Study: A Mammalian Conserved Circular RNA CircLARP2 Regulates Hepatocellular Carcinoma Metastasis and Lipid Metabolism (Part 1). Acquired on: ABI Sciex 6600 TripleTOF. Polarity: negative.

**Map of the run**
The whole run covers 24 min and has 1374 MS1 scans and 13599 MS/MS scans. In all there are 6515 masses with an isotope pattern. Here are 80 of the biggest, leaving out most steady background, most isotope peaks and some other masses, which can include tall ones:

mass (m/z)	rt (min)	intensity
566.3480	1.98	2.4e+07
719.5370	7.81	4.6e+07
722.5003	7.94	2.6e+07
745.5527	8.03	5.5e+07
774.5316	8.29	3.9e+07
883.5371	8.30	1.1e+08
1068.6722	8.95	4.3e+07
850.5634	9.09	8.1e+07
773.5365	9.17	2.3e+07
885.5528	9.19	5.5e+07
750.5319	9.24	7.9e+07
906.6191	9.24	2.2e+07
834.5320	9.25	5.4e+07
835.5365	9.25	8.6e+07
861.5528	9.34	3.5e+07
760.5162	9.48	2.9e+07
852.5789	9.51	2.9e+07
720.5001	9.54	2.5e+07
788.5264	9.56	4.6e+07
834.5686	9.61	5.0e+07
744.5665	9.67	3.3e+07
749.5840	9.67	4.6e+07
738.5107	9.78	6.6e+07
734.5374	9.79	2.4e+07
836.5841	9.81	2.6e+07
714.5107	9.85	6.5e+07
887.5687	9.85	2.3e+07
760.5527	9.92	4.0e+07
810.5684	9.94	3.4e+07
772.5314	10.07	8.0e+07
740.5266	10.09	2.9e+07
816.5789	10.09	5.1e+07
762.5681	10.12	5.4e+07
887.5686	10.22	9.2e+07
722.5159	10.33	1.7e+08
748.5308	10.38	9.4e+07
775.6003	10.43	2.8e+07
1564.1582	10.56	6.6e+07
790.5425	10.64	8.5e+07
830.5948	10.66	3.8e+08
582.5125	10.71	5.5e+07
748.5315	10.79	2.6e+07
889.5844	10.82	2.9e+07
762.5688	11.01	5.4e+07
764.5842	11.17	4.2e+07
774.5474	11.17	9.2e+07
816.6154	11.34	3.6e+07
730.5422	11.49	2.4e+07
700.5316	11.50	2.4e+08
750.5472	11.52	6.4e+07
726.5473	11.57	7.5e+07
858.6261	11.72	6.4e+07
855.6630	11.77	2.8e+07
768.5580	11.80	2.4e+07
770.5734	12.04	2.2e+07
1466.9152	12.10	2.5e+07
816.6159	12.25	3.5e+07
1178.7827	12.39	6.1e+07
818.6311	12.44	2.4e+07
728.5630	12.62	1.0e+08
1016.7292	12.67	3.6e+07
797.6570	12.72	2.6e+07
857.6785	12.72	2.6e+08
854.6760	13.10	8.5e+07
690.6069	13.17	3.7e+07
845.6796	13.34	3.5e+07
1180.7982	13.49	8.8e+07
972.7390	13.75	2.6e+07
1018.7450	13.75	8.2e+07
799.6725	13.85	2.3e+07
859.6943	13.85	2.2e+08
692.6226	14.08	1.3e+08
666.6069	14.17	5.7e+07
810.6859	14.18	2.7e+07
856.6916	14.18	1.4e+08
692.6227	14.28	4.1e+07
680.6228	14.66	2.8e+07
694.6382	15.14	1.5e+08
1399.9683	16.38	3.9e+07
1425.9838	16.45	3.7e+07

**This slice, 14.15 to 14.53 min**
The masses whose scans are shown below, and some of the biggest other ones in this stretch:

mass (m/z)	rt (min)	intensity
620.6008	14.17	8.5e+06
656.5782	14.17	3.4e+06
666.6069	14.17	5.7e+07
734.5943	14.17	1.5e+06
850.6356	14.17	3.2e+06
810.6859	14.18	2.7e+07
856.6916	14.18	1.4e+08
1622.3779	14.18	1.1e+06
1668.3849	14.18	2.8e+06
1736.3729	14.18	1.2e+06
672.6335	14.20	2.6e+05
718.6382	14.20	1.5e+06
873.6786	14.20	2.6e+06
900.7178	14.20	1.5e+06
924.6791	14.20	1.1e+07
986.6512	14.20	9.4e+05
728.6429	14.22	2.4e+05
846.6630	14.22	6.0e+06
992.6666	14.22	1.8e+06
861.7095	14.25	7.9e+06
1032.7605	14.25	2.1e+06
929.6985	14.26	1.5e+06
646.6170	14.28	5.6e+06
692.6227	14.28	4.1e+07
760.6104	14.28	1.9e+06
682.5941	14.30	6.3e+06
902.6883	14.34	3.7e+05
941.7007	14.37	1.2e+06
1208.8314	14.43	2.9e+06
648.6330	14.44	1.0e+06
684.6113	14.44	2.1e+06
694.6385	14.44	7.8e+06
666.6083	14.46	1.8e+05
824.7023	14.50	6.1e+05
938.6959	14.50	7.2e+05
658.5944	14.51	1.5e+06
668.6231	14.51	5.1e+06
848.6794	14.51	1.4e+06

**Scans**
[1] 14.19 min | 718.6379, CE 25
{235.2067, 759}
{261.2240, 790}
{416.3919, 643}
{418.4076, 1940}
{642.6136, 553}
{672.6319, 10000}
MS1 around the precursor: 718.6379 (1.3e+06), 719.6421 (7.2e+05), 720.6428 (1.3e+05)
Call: Fragments: 672.6319 C44H82NO3-, 418.4076 C28H52NO-, 416.3919 C28H50NO-, 261.2240 C18H29O-, 235.2067 C16H27O-. Composition C45H84NO5-; not identified further. (p = 0.99)

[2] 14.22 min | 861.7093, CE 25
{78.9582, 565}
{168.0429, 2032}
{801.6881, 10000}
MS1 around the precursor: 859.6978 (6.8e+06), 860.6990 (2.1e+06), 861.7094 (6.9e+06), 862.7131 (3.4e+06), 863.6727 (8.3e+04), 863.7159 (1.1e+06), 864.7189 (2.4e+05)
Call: Peaks explained: 801.6881 C46H94N2O6P-, 168.0429 C4H11NO4P-. [M+HCOO]- of SM 42:0;O2, C47H97N2O6P. (p = 1.00)

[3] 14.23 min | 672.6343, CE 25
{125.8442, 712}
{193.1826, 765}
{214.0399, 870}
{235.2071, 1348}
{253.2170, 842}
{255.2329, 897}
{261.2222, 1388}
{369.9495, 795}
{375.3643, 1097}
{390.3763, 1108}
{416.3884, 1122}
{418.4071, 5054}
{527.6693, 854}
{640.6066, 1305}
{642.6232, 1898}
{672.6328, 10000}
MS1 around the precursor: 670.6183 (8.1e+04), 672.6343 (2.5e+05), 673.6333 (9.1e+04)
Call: Appears at about the same time as scan 1, which has this ion among its fragments, so it may be a piece broken off in the ion source. Going by this scan only: Peaks explained: 642.6232 C43H80NO2-, 418.4071 C28H52NO-, 261.2222 C18H29O-, 235.2071 C16H27O-. Likely formula C44H83NO3 ([M-H]-, ion C44H82NO3-). (p = 0.95)

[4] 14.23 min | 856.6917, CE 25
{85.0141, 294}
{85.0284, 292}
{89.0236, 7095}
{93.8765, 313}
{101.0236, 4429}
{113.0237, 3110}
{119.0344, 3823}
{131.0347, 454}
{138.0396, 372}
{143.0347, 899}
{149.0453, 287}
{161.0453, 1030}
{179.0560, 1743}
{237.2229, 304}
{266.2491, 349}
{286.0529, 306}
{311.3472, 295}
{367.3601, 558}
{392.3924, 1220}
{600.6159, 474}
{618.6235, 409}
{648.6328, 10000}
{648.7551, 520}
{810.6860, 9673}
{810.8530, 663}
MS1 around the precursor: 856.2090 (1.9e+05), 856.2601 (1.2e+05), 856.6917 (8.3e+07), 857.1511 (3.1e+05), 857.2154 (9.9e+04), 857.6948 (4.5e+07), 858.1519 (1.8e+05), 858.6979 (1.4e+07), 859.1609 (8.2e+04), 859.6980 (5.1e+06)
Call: Assigned product ions: 810.6860 C48H92NO8-, 648.6328 C42H82NO3-, 179.0560 C6H11O6-, 119.0344 C4H7O4-. Composition C49H94NO10-; not identified further. (p = 0.99)

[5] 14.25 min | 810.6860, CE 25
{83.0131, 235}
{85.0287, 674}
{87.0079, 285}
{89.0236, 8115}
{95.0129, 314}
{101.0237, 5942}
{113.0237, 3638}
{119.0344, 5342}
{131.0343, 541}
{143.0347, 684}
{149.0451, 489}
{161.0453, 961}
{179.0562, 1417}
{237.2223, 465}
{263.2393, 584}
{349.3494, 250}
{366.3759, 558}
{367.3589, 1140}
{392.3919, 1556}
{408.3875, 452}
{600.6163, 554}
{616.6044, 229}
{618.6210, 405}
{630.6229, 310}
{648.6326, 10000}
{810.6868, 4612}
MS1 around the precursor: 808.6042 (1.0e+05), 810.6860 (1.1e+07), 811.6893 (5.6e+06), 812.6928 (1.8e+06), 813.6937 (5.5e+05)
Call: Comes out with scan 4, and the two masses fit one molecule, C48H93NO8, as [M+HCOO]- there and [M-H]- here. Fragments: 648.6326 C42H82NO3-, 392.3919 C26H50NO-, 179.0562 C6H11O6-, 119.0344 C4H7O4-. [M-H]- of HexCer 42:1;O2, C48H93NO8. (p = 0.94)

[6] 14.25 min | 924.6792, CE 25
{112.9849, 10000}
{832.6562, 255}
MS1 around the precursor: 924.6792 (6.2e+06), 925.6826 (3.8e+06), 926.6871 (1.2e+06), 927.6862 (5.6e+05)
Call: Appears at about the same time as scan 5, and together they fit one molecule, C48H93NO8, as [M-H]- there and [M+CF3COO]- here. The ion is then C50H93F3NO10-.

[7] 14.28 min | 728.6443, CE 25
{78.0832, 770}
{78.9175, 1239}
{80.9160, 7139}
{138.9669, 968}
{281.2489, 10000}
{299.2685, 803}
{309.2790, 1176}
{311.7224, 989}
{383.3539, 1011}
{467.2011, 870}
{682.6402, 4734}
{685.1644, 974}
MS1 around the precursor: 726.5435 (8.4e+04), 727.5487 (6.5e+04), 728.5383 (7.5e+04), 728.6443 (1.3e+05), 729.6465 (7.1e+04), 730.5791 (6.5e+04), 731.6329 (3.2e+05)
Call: Composition C43H86NO7-; not identified further. A better scan would help confirm this.

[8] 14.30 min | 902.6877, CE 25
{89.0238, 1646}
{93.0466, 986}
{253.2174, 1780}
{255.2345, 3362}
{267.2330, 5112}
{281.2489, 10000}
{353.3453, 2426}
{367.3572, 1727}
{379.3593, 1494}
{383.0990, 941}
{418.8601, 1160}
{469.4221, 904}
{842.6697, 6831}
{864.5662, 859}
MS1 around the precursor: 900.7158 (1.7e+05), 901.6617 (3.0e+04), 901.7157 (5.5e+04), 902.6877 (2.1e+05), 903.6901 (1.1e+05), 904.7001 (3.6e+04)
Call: Fragments: 281.2489 C18H33O2-, 267.2330 C17H31O2-, 255.2345 C16H31O2-, 253.2174 C16H29O2-. phosphatidylcholine; PC 41:1; C49H96NO8P; [M+HCOO]-.

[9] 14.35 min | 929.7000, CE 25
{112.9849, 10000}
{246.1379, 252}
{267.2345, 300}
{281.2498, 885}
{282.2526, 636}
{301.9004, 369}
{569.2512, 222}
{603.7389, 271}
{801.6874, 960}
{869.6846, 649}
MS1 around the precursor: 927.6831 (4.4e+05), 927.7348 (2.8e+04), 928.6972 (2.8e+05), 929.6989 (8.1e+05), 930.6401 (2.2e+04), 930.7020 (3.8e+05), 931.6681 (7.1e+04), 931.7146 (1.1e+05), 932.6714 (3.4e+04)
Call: Comes out with scan 2, and the two masses fit one molecule, C47H97N2O6P, as [M+HCOO]- there and [M+HCOO+HCOONa]- here. The ion is then C49H99N2NaO10P-.

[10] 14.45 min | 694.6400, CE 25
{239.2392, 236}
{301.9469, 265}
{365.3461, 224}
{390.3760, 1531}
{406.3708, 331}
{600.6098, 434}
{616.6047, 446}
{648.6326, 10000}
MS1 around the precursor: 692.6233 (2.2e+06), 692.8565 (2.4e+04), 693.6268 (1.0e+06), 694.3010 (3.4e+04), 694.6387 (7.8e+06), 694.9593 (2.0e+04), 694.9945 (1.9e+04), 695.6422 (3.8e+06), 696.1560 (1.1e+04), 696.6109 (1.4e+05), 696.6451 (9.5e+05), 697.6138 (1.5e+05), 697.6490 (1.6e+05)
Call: Assigned product ions: 648.6326 C42H82NO3-, 390.3760 C26H48NO-. Composition C43H84NO5-; not identified further. (p = 1.00)

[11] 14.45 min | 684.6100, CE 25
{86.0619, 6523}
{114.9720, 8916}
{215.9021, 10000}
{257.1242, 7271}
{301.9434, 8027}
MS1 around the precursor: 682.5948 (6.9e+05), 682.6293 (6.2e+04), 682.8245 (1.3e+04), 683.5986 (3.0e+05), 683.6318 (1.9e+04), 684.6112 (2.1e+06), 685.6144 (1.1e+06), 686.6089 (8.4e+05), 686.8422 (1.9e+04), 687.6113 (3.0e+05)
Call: Comes out with scan 10, and together they fit one molecule, C42H83NO3, as [M+HCOO]- there and [M+Cl]- here. Without that clue: Reads as inorganic or metal-containing ion. (p = 0.65)

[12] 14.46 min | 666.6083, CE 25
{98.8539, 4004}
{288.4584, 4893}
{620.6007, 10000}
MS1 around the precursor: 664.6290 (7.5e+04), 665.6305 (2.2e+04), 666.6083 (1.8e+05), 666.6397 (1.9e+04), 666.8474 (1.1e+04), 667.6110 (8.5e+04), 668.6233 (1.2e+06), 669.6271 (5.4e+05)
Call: Composition C41H80NO5-; not identified further. A better scan would help confirm this. (p = 0.97)

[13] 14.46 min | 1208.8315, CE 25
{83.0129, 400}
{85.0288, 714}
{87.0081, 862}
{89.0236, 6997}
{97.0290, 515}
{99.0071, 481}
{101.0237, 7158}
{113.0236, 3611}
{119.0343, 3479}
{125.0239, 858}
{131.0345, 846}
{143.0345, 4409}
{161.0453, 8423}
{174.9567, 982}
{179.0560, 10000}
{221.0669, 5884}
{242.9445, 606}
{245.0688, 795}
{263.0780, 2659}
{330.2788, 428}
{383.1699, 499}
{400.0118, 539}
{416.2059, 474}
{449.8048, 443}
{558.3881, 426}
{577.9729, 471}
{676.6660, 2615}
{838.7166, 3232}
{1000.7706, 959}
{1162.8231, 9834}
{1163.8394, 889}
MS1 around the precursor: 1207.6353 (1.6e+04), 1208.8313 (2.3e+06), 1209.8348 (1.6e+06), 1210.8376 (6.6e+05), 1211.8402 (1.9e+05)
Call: Mass differences fit CH2O2 to 1162.8231. Best ion formula, uncertain: C63H118NO20-. A better scan would help confirm this. (p = 0.75)

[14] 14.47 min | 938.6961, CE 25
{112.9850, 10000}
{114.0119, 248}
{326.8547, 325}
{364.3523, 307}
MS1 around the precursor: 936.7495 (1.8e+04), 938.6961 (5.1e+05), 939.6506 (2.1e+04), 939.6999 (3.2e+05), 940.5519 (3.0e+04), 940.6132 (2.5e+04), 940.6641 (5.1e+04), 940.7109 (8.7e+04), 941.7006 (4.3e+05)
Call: Likely the lipid HexCer 43:1;O2 (C49H95NO8, [M+CF3COO]-). This ion alone may not settle the call. (p = 0.86)

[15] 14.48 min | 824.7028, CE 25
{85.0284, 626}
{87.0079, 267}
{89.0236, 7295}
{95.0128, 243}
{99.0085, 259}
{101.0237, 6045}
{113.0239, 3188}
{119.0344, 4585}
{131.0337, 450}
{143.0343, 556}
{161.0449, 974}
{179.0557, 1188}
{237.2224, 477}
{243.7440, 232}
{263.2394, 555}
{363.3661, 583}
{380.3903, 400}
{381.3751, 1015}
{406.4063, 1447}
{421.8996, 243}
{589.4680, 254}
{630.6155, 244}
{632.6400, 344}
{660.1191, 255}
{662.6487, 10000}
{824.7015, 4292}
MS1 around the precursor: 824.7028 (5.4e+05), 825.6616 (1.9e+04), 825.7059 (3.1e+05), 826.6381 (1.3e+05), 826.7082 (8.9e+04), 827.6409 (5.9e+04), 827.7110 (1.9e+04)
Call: Comes out with scan 14, and the two masses fit one molecule, C49H95NO8, as [M+CF3COO]- there and [M-H]- here. That would make the ion C49H94NO8-.

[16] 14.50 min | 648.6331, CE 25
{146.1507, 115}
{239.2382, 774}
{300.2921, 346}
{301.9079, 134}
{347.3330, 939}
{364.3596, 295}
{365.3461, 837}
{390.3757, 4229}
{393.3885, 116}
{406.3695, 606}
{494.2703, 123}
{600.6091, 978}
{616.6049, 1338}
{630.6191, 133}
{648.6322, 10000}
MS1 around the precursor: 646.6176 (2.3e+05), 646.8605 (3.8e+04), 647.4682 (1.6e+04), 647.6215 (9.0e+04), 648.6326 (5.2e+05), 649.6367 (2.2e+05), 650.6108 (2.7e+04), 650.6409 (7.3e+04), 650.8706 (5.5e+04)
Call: Appears at about the same time as scan 10, and together they fit one molecule, C42H83NO3, as [M+HCOO]- there and [M-H]- here. That would make the ion C42H82NO3-.

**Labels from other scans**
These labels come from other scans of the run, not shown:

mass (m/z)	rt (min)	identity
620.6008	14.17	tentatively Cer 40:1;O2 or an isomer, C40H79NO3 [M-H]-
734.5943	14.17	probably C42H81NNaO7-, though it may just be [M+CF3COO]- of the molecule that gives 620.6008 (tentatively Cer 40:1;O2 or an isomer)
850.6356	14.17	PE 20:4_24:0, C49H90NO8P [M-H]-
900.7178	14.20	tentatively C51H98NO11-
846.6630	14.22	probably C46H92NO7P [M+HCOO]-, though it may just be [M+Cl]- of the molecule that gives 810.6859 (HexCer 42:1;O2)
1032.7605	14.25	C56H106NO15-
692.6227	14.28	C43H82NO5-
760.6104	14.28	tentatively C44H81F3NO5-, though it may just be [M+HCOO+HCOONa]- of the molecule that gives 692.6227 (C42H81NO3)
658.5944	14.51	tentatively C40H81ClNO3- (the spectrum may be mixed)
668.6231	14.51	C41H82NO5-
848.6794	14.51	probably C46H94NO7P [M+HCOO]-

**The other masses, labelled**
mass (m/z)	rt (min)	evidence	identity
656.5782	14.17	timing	probably [M+Cl]- of the molecule that gives 620.6008 (tentatively Cer 40:1;O2 or an isomer)
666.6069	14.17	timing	probably [M+HCOO]- of the molecule that gives 620.6008 (tentatively Cer 40:1;O2 or an isomer)
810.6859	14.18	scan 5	HexCer 42:1;O2, C48H93NO8 [M-H]-
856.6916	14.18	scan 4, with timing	probably [M+HCOO]- of the molecule that gives 810.6859 (HexCer 42:1;O2)
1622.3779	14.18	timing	probably [2M-H]- of the molecule that gives 810.6859 (HexCer 42:1;O2)
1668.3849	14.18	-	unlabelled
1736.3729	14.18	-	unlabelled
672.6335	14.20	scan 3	probably C44H83NO3 [M-H]-
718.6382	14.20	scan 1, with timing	probably [M+HCOO]- of the molecule that gives 672.6335 (C44H83NO3)
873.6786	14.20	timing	probably [M+NO3]- of the molecule that gives 810.6859 (HexCer 42:1;O2)
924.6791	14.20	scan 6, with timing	probably [M+CF3COO]- of the molecule that gives 810.6859 (HexCer 42:1;O2)
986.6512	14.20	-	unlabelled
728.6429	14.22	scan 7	probably C43H86NO7-
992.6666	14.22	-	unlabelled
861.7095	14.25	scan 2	SM 42:0;O2, C47H97N2O6P [M+HCOO]-
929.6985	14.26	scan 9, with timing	probably [M+HCOO+HCOONa]- of the molecule that gives 861.7095 (SM 42:0;O2)
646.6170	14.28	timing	probably [M-H]- of the molecule that gives 692.6227 (C42H81NO3)
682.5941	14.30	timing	probably [M+Cl]- of the molecule that gives 692.6227 (C42H81NO3)
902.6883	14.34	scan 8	PC 41:1, C49H96NO8P [M+HCOO]-
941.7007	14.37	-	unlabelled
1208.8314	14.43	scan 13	tentatively C63H118NO20-
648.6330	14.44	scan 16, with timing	probably [M-H]- of the molecule that gives 694.6385 (C42H83NO3)
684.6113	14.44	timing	probably [M+Cl]- of the molecule that gives 694.6385 (C42H83NO3)
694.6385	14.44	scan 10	C43H84NO5-, which with 648.6330 and 684.6113 fits [M+HCOO]- of C42H83NO3
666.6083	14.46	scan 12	probably C41H80NO5-
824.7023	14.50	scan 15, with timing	probably [M-H]- of the molecule that gives 938.6959 (likely HexCer 43:1;O2)
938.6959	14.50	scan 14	likely HexCer 43:1;O2, C49H95NO8 [M+CF3COO]-

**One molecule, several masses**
- At 14.17 min, 3 masses probably come from one molecule, tentatively Cer 40:1;O2 or an isomer (C40H79NO3): 620.6008 [M-H]-, 666.6069 [M+HCOO]- and 656.5782 [M+Cl]-.
- At 14.18 min, 5 masses probably come from one molecule, HexCer 42:1;O2 (C48H93NO8): 810.6859 [M-H]-, 856.6916 [M+HCOO]-, 873.6786 [M+NO3]-, 924.6791 [M+CF3COO]- and 1622.3779 [2M-H]-.
- At 14.20 min, 2 masses probably come from one molecule, C44H83NO3: 672.6335 [M-H]- and 718.6382 [M+HCOO]-.
- At 14.25 min, 2 masses probably come from one molecule, SM 42:0;O2 (C47H97N2O6P): 861.7095 [M+HCOO]- and 929.6985 [M+HCOO+HCOONa]-.
- At 14.28 min, 3 masses probably come from one molecule, C42H81NO3: 692.6227 [M+HCOO]-, 646.6170 [M-H]- and 682.5941 [M+Cl]-.
- At 14.44 min, 3 masses probably come from one molecule, C42H83NO3: 694.6385 [M+HCOO]-, 648.6330 [M-H]- and 684.6113 [M+Cl]-.
- At 14.50 min, 2 masses probably come from one molecule, likely HexCer 43:1;O2 (C49H95NO8): 938.6959 [M+CF3COO]- and 824.7023 [M-H]-.